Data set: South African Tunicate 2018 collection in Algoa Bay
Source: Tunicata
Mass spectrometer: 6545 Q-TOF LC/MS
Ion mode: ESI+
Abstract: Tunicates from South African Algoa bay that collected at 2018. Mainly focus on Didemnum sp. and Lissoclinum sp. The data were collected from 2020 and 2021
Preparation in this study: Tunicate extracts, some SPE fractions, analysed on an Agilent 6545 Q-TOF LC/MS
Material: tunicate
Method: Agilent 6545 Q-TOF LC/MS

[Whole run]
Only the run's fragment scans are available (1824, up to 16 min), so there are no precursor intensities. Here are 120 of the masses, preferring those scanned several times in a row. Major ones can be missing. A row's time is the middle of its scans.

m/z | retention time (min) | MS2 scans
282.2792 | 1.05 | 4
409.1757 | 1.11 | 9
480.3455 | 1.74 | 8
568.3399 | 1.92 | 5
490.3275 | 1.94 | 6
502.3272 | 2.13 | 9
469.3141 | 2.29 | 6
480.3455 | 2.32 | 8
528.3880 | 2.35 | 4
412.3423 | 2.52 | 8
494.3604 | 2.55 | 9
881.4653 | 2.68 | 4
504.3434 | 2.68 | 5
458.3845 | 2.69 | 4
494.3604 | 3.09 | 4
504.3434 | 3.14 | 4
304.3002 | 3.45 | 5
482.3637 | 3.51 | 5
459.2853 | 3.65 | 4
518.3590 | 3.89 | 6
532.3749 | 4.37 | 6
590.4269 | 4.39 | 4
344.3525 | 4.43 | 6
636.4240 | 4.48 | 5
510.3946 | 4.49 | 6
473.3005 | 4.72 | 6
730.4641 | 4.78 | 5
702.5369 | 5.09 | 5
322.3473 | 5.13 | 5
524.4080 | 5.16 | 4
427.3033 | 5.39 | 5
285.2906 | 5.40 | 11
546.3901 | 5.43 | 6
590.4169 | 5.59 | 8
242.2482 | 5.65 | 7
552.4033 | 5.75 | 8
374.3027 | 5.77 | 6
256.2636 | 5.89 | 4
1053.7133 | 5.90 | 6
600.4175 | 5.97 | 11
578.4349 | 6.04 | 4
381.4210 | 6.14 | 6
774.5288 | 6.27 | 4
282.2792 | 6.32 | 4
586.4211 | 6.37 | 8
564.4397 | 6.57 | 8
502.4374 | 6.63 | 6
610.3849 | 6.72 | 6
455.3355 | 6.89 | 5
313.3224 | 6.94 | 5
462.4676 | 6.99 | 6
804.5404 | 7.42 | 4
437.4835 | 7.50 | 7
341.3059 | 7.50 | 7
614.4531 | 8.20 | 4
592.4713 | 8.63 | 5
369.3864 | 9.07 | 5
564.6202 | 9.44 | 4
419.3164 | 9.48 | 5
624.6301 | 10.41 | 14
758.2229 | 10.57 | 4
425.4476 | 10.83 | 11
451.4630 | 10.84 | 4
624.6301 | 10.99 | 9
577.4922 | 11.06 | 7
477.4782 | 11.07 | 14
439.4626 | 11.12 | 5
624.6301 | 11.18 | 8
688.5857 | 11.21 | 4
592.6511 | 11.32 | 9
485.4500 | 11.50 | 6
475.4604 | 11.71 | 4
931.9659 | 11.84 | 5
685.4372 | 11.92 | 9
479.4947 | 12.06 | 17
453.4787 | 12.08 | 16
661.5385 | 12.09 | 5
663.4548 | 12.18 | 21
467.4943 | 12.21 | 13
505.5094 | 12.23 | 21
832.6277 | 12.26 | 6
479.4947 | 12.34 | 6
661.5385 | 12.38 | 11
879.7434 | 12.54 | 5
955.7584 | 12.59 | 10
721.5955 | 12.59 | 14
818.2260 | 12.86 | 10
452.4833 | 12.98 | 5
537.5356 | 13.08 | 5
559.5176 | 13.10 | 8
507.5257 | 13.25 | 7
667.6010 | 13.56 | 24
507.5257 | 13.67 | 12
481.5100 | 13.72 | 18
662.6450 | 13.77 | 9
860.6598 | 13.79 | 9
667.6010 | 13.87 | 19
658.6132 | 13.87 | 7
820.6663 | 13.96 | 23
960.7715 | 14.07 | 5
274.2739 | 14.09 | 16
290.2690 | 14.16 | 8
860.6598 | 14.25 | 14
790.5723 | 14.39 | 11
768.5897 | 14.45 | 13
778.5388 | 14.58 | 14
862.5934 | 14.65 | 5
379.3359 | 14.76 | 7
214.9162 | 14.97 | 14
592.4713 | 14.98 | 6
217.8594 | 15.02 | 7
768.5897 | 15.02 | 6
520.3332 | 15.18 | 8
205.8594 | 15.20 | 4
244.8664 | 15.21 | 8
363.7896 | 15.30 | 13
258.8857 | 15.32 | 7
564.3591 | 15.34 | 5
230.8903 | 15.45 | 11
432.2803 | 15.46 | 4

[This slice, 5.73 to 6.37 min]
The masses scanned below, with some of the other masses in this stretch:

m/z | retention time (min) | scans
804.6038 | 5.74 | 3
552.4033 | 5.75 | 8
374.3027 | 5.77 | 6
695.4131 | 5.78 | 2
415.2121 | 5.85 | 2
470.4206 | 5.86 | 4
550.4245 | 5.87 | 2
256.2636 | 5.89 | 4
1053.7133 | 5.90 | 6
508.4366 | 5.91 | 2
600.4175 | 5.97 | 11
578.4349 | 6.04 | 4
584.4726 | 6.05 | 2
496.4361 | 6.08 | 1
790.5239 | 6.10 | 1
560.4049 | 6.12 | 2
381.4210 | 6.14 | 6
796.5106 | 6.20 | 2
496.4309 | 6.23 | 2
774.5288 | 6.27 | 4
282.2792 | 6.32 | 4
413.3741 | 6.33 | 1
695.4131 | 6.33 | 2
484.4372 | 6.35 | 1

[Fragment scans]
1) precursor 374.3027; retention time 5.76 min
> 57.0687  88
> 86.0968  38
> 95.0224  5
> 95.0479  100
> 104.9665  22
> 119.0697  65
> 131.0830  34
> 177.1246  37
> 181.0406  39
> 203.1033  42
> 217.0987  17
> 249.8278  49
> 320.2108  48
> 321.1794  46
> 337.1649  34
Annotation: Composition C22H41NNaO2+; not identified further. Another ion of the same compound would help confirm this.

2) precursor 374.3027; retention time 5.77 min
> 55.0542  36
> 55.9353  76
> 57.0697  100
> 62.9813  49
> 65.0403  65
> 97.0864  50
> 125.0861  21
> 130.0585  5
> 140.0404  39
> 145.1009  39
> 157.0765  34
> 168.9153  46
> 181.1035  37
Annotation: Best ion formula, uncertain: C22H41NNaO2+. Another ion of the same compound would help confirm this. Much of the strong signal is not assigned to this ion.

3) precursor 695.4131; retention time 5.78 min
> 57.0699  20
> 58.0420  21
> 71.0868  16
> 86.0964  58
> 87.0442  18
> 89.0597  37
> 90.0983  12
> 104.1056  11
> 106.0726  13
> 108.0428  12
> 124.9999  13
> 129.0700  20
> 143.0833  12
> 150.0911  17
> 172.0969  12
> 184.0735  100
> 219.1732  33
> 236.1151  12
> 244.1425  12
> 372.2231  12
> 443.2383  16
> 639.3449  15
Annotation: Small ions: 172.0969 C8H14NO3+, 150.0911 C9H12NO+, 129.0700 C10H9+, 89.0597 C4H9O2+, 87.0442 C4H7O2+, 86.0964 C5H12N+, 57.0699 C4H9+. Commonly read as 89.0597 (polyethylene glycol unit), though other structures fit.

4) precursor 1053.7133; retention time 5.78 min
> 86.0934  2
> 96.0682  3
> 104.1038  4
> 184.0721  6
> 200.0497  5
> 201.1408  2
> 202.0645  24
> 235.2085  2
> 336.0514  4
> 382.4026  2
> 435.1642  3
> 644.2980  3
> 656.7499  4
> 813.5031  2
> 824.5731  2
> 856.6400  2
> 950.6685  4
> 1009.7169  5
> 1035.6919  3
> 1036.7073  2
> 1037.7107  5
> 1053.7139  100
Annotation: Best ion formula, uncertain: C58H101O16+. Another ion of the same compound would help confirm this.

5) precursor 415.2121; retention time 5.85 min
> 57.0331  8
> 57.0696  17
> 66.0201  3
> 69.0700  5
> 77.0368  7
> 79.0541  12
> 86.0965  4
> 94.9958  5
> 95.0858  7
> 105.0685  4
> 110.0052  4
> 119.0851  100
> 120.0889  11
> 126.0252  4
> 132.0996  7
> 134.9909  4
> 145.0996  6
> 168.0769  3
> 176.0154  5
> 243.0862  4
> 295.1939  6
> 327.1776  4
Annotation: Likely formula C24H30O6 ([M+H]+, ion C24H31O6+).
Chance of each structure for C24H30O6 [M+H]+:
0.31 Austinoneol, C=C1C2(C)CC3=C(C)C4(C=CC(=O)OC4(C)C)CCC3(C)C1(C(=O)OC)C(=O)C2O
0.69 not listed
Fragment ions:
243.0862: C11H15O6+ (loss of C13H16)
119.0851: C9H11+
95.0858: C7H11+
79.0541: C6H7+
69.0700: C5H9+
57.0696: C4H9+
57.0331: C3H5O+

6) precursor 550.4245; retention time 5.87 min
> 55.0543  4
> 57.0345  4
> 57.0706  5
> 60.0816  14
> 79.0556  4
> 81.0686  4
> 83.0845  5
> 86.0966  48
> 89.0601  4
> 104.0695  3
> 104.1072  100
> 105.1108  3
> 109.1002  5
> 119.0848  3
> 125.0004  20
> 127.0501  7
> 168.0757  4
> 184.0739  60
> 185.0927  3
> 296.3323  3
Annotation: Likely the lipid LPC O-21:1 (C29H60NO6P, [M+H]+).
Fragment ions:
125.0004: C2H6O4P+
109.1002: C8H13+
104.1072: C5H14NO+
86.0966: C5H12N+
60.0816: C3H10N+
57.0706: C4H9+
55.0543: C4H7+

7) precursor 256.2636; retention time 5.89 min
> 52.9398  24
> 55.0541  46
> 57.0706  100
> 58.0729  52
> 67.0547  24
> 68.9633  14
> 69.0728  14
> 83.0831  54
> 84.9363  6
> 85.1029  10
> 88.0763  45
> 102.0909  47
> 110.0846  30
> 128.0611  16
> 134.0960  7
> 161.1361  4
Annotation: Likely formula C16H33NO ([M+H]+, ion C16H34NO+).
Fragment ions:
102.0909: C5H12NO+ (loss of C11H22)
88.0763: C4H10NO+ (loss of C12H24)
67.0547: C5H7+
57.0706: C4H9+ (loss of C12H25NO)
55.0541: C4H7+

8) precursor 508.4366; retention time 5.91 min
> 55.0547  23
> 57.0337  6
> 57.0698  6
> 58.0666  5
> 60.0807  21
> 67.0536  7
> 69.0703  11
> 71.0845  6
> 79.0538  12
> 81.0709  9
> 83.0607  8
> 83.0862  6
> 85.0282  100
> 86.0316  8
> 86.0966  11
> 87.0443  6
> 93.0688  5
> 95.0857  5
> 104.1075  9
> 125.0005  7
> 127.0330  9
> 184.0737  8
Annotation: Tentatively the lipid CAR 24:2 (C31H57NO4, [M+H]+).
Fragment ions:
104.1075: C5H14NO+
95.0857: C7H11+
87.0443: C4H7O2+
86.0966: C5H12N+
85.0282: C4H5O2+
83.0862: C6H11+
79.0538: C6H7+
71.0845: C5H11+
69.0703: C5H9+
67.0536: C5H7+
60.0807: C3H10N+
57.0698: C4H9+
57.0337: C3H5O+
55.0547: C4H7+

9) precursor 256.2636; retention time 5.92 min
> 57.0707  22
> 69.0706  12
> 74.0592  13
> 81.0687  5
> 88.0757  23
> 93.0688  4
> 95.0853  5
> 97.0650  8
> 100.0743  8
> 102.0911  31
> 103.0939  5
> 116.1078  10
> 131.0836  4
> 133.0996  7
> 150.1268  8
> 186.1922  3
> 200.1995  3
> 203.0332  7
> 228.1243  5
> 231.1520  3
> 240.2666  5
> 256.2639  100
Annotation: Likely formula C16H33NO ([M+H]+, ion C16H34NO+). Class: Fatty Acyls.
Chance of each structure for C16H33NO [M+H]+:
0.21 Palmitamide, CCCCCCCCCCCCCCCC(N)=O
0.79 not listed
Fragment ions:
256.2639: precursor
116.1078: C6H14NO+ (loss of C10H20)
102.0911: C5H12NO+ (loss of C11H22)
97.0650: C6H9O+
95.0853: C7H11+
88.0757: C4H10NO+ (loss of C12H24)
74.0592: C3H8NO+ (loss of C13H26)
69.0706: C5H9+ (loss of C11H25NO)
57.0707: C4H9+ (loss of C12H25NO)

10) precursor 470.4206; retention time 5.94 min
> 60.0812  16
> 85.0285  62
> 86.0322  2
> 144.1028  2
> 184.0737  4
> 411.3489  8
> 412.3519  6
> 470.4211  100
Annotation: Lipid: CAR 21:0 (C28H55NO4, [M+H]+).
Fragment ions:
470.4211: precursor
85.0285: C4H5O2+
60.0812: C3H10N+

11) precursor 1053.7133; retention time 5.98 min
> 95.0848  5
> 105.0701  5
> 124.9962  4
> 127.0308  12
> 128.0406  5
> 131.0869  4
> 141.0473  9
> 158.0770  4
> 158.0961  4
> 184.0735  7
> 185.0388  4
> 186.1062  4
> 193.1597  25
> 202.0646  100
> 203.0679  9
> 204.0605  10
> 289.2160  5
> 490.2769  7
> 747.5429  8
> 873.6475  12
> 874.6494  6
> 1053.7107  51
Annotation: Best ion formula, uncertain: C58H101O16+. Another ion of the same compound would help confirm this. Much of the strong signal is not assigned to this ion.

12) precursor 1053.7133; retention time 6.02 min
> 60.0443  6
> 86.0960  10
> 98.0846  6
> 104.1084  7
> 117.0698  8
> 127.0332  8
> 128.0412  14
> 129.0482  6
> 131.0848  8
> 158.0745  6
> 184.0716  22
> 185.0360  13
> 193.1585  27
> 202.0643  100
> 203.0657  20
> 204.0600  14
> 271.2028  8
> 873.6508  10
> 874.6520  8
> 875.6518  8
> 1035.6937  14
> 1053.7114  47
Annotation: Mass differences fit C6H12O6 to 873.6508. Small ions: 131.0848 C10H11+, 117.0698 C9H9+, 86.0960 C5H12N+, 60.0443 C2H6NO+.

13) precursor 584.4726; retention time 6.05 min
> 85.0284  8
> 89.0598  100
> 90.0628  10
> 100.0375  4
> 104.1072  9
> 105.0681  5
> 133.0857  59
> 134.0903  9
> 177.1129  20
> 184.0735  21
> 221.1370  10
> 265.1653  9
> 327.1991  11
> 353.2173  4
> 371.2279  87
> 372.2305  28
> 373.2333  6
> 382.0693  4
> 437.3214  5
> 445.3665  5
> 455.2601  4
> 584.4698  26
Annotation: Tentatively CCCCCCCCCCCCCCOCCOCCOCCOCCOCCOCCOCCOCCO or a related isomer (C30H62O9, [M+NH4]+). Class: Organooxygen compounds. This scan alone may not settle the call.
Fragment ions:
584.4698: precursor
371.2279: C16H35O9+
265.1653: C12H25O6+
177.1129: C8H17O4+
133.0857: C6H13O3+
89.0598: C4H9O2+
85.0284: C4H5O2+

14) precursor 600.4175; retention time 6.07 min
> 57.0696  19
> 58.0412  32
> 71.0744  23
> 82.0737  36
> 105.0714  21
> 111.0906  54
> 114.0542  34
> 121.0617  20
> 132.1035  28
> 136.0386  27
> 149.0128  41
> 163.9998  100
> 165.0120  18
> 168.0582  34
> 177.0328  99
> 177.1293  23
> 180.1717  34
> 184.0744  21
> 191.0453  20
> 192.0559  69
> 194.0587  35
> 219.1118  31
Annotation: Small ions: 114.0542 C5H8NO2+, 57.0696 C4H9+.

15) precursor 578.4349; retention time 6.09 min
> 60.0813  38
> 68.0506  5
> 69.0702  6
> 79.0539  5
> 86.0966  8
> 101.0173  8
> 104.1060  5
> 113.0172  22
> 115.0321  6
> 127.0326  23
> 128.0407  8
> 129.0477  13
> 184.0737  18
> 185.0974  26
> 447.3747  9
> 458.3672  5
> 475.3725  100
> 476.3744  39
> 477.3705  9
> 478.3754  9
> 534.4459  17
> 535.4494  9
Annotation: Small ions: 86.0966 C5H12N+, 69.0702 C5H9+, 60.0813 C3H10N+.

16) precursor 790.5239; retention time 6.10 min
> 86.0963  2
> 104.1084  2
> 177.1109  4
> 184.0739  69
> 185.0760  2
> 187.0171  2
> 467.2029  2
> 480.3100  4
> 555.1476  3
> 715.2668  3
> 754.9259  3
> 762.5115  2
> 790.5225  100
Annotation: Best ion formula, uncertain: C41H77NO11P+.
Chance of each structure for C41H77NO11P [M+H]+:
0.10 CCCCCCCCCCCCCCC(=O)OCC(COP(=O)(O)OCC[N+](C)(C)C)OC(=O)CC=CCC1C(O)CC(O)C1C=CC(O)CCCCC
0.10 CCCCCCCCCCCCCCC(=O)OC(COC(=O)CC=CCC1C(O)CC(O)C1C=CC(O)CCCCC)COP(=O)(O)OCC[N+](C)(C)C
0.04 CCCCCCCCCCCCCCCC(=O)OCC(COP(=O)(O)OCC[N+](C)(C)C)OC(=O)CCCCCCCC(C=CC=O)OC1CCCCO1
0.76 not listed
Fragment ions:
790.5225: precursor
480.3100: C23H47NO7P+

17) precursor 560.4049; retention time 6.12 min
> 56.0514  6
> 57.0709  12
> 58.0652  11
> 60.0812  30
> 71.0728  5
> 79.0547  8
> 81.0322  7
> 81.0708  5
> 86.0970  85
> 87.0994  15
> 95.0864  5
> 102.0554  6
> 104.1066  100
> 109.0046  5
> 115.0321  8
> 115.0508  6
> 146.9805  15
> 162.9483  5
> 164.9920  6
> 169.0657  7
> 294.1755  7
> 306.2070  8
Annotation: Likely formula C28H60NO6P ([M+Na]+, ion C28H60NNaO6P+). Another ion of the same compound would help confirm this.
Fragment ions:
164.9920: C2H7NaO5P+
104.1066: C5H14NO+
102.0554: C4H8NO2+
95.0864: C7H11+
86.0970: C5H12N+
81.0708: C6H9+
79.0547: C6H7+
60.0812: C3H10N+
58.0652: C3H8N+

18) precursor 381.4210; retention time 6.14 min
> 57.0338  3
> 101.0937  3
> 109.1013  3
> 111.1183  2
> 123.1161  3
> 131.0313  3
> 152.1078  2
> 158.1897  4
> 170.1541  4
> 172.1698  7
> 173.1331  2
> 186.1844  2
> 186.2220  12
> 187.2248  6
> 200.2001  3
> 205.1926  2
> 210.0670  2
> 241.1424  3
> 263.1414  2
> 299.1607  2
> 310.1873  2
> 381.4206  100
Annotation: Best ion formula, uncertain: C25H53N2+. This scan alone may not settle the call.

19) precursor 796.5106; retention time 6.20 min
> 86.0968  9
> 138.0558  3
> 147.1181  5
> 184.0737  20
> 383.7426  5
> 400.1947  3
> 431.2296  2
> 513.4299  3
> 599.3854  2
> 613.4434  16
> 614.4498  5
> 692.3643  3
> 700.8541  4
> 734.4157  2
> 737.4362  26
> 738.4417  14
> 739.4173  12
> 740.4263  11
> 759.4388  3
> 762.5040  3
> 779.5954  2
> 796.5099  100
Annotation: Likely the lipid PS 35:2 (C41H76NO10P, [M+Na]+). Another ion of the same compound would help confirm this.
Fragment ions:
796.5099: precursor
738.4417: C38H68NaO10P+•
737.4362: C38H67NaO10P+ (loss of C3H9N)
614.4498: C32H66NNaO6P+ (loss of C9H10O4)
513.4299: C34H57O3+
138.0558: C7H8NO2+
86.0968: C5H12N+

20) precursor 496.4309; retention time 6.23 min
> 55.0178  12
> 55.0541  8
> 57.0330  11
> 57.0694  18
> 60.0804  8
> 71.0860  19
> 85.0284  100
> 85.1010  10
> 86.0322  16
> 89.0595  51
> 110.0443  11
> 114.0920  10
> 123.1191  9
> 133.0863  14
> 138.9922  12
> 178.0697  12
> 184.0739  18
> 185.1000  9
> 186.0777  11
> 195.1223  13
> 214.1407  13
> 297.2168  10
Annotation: Small ions: 133.0863 C6H13O3+, 114.0920 C6H12NO+, 89.0595 C4H9O2+, 85.1010 C6H13+, 85.0284 C4H5O2+, 71.0860 C5H11+, 60.0804 C3H10N+, 57.0694 C4H9+, 57.0330 C3H5O+, 55.0541 C4H7+, 55.0178 C3H3O+. Commonly read as 89.0595 (polyethylene glycol unit), 85.0284 (the acylcarnitine marker), though other structures fit.

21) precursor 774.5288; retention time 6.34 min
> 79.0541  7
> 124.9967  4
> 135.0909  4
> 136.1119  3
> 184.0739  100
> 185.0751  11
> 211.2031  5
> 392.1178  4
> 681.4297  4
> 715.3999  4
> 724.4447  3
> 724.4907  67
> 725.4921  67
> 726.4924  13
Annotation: Appears at about the same time as scan 19, and the two masses fit one molecule, C41H76NO10P, as [M+Na]+ there and [M+H]+ here. So this ion is probably C41H77NO10P+.
Fragment ions:
724.4907: C40H71NO8P+
79.0541: C6H7+

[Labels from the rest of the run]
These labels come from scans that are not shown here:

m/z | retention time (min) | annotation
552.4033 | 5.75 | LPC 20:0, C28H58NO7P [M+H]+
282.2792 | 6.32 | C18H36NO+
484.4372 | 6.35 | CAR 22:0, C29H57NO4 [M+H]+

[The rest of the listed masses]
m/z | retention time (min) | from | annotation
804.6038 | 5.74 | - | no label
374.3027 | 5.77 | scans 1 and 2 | probably C22H41NNaO2+
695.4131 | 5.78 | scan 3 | no label
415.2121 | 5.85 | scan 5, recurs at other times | probably C24H30O6 [M+H]+ (perhaps background, or a peak's tail)
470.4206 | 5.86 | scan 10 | CAR 21:0, C28H55NO4 [M+H]+
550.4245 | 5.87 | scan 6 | likely LPC O-21:1, C29H60NO6P [M+H]+
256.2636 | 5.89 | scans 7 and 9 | probably C16H33NO [M+H]+
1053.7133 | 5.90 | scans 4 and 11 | tentatively C58H101O16+
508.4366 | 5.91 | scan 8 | tentatively CAR 24:2, C31H57NO4 [M+H]+
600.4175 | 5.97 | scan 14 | no label
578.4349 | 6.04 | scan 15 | no label
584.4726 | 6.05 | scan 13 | tentatively CCCCCCCCCCCCCCOCCOCCOCCOCCOCCOCCOCCOCCO or an isomer, C30H62O9 [M+NH4]+, usually a lab contaminant
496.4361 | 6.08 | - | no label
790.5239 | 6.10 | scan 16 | tentatively C41H77NO11P+
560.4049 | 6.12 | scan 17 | probably C28H60NO6P [M+Na]+
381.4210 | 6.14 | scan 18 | tentatively C25H53N2+
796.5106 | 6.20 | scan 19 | likely PS 35:2, C41H76NO10P [M+Na]+
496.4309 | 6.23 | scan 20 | no label
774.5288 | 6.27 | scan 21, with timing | probably [M+H]+ of the molecule that gives 796.5106 (likely PS 35:2)
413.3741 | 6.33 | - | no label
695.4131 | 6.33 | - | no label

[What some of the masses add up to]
- At 6.20 min, 2 masses probably come from one molecule, likely PS 35:2 (C41H76NO10P): 796.5106 [M+Na]+ and 774.5288 [M+H]+.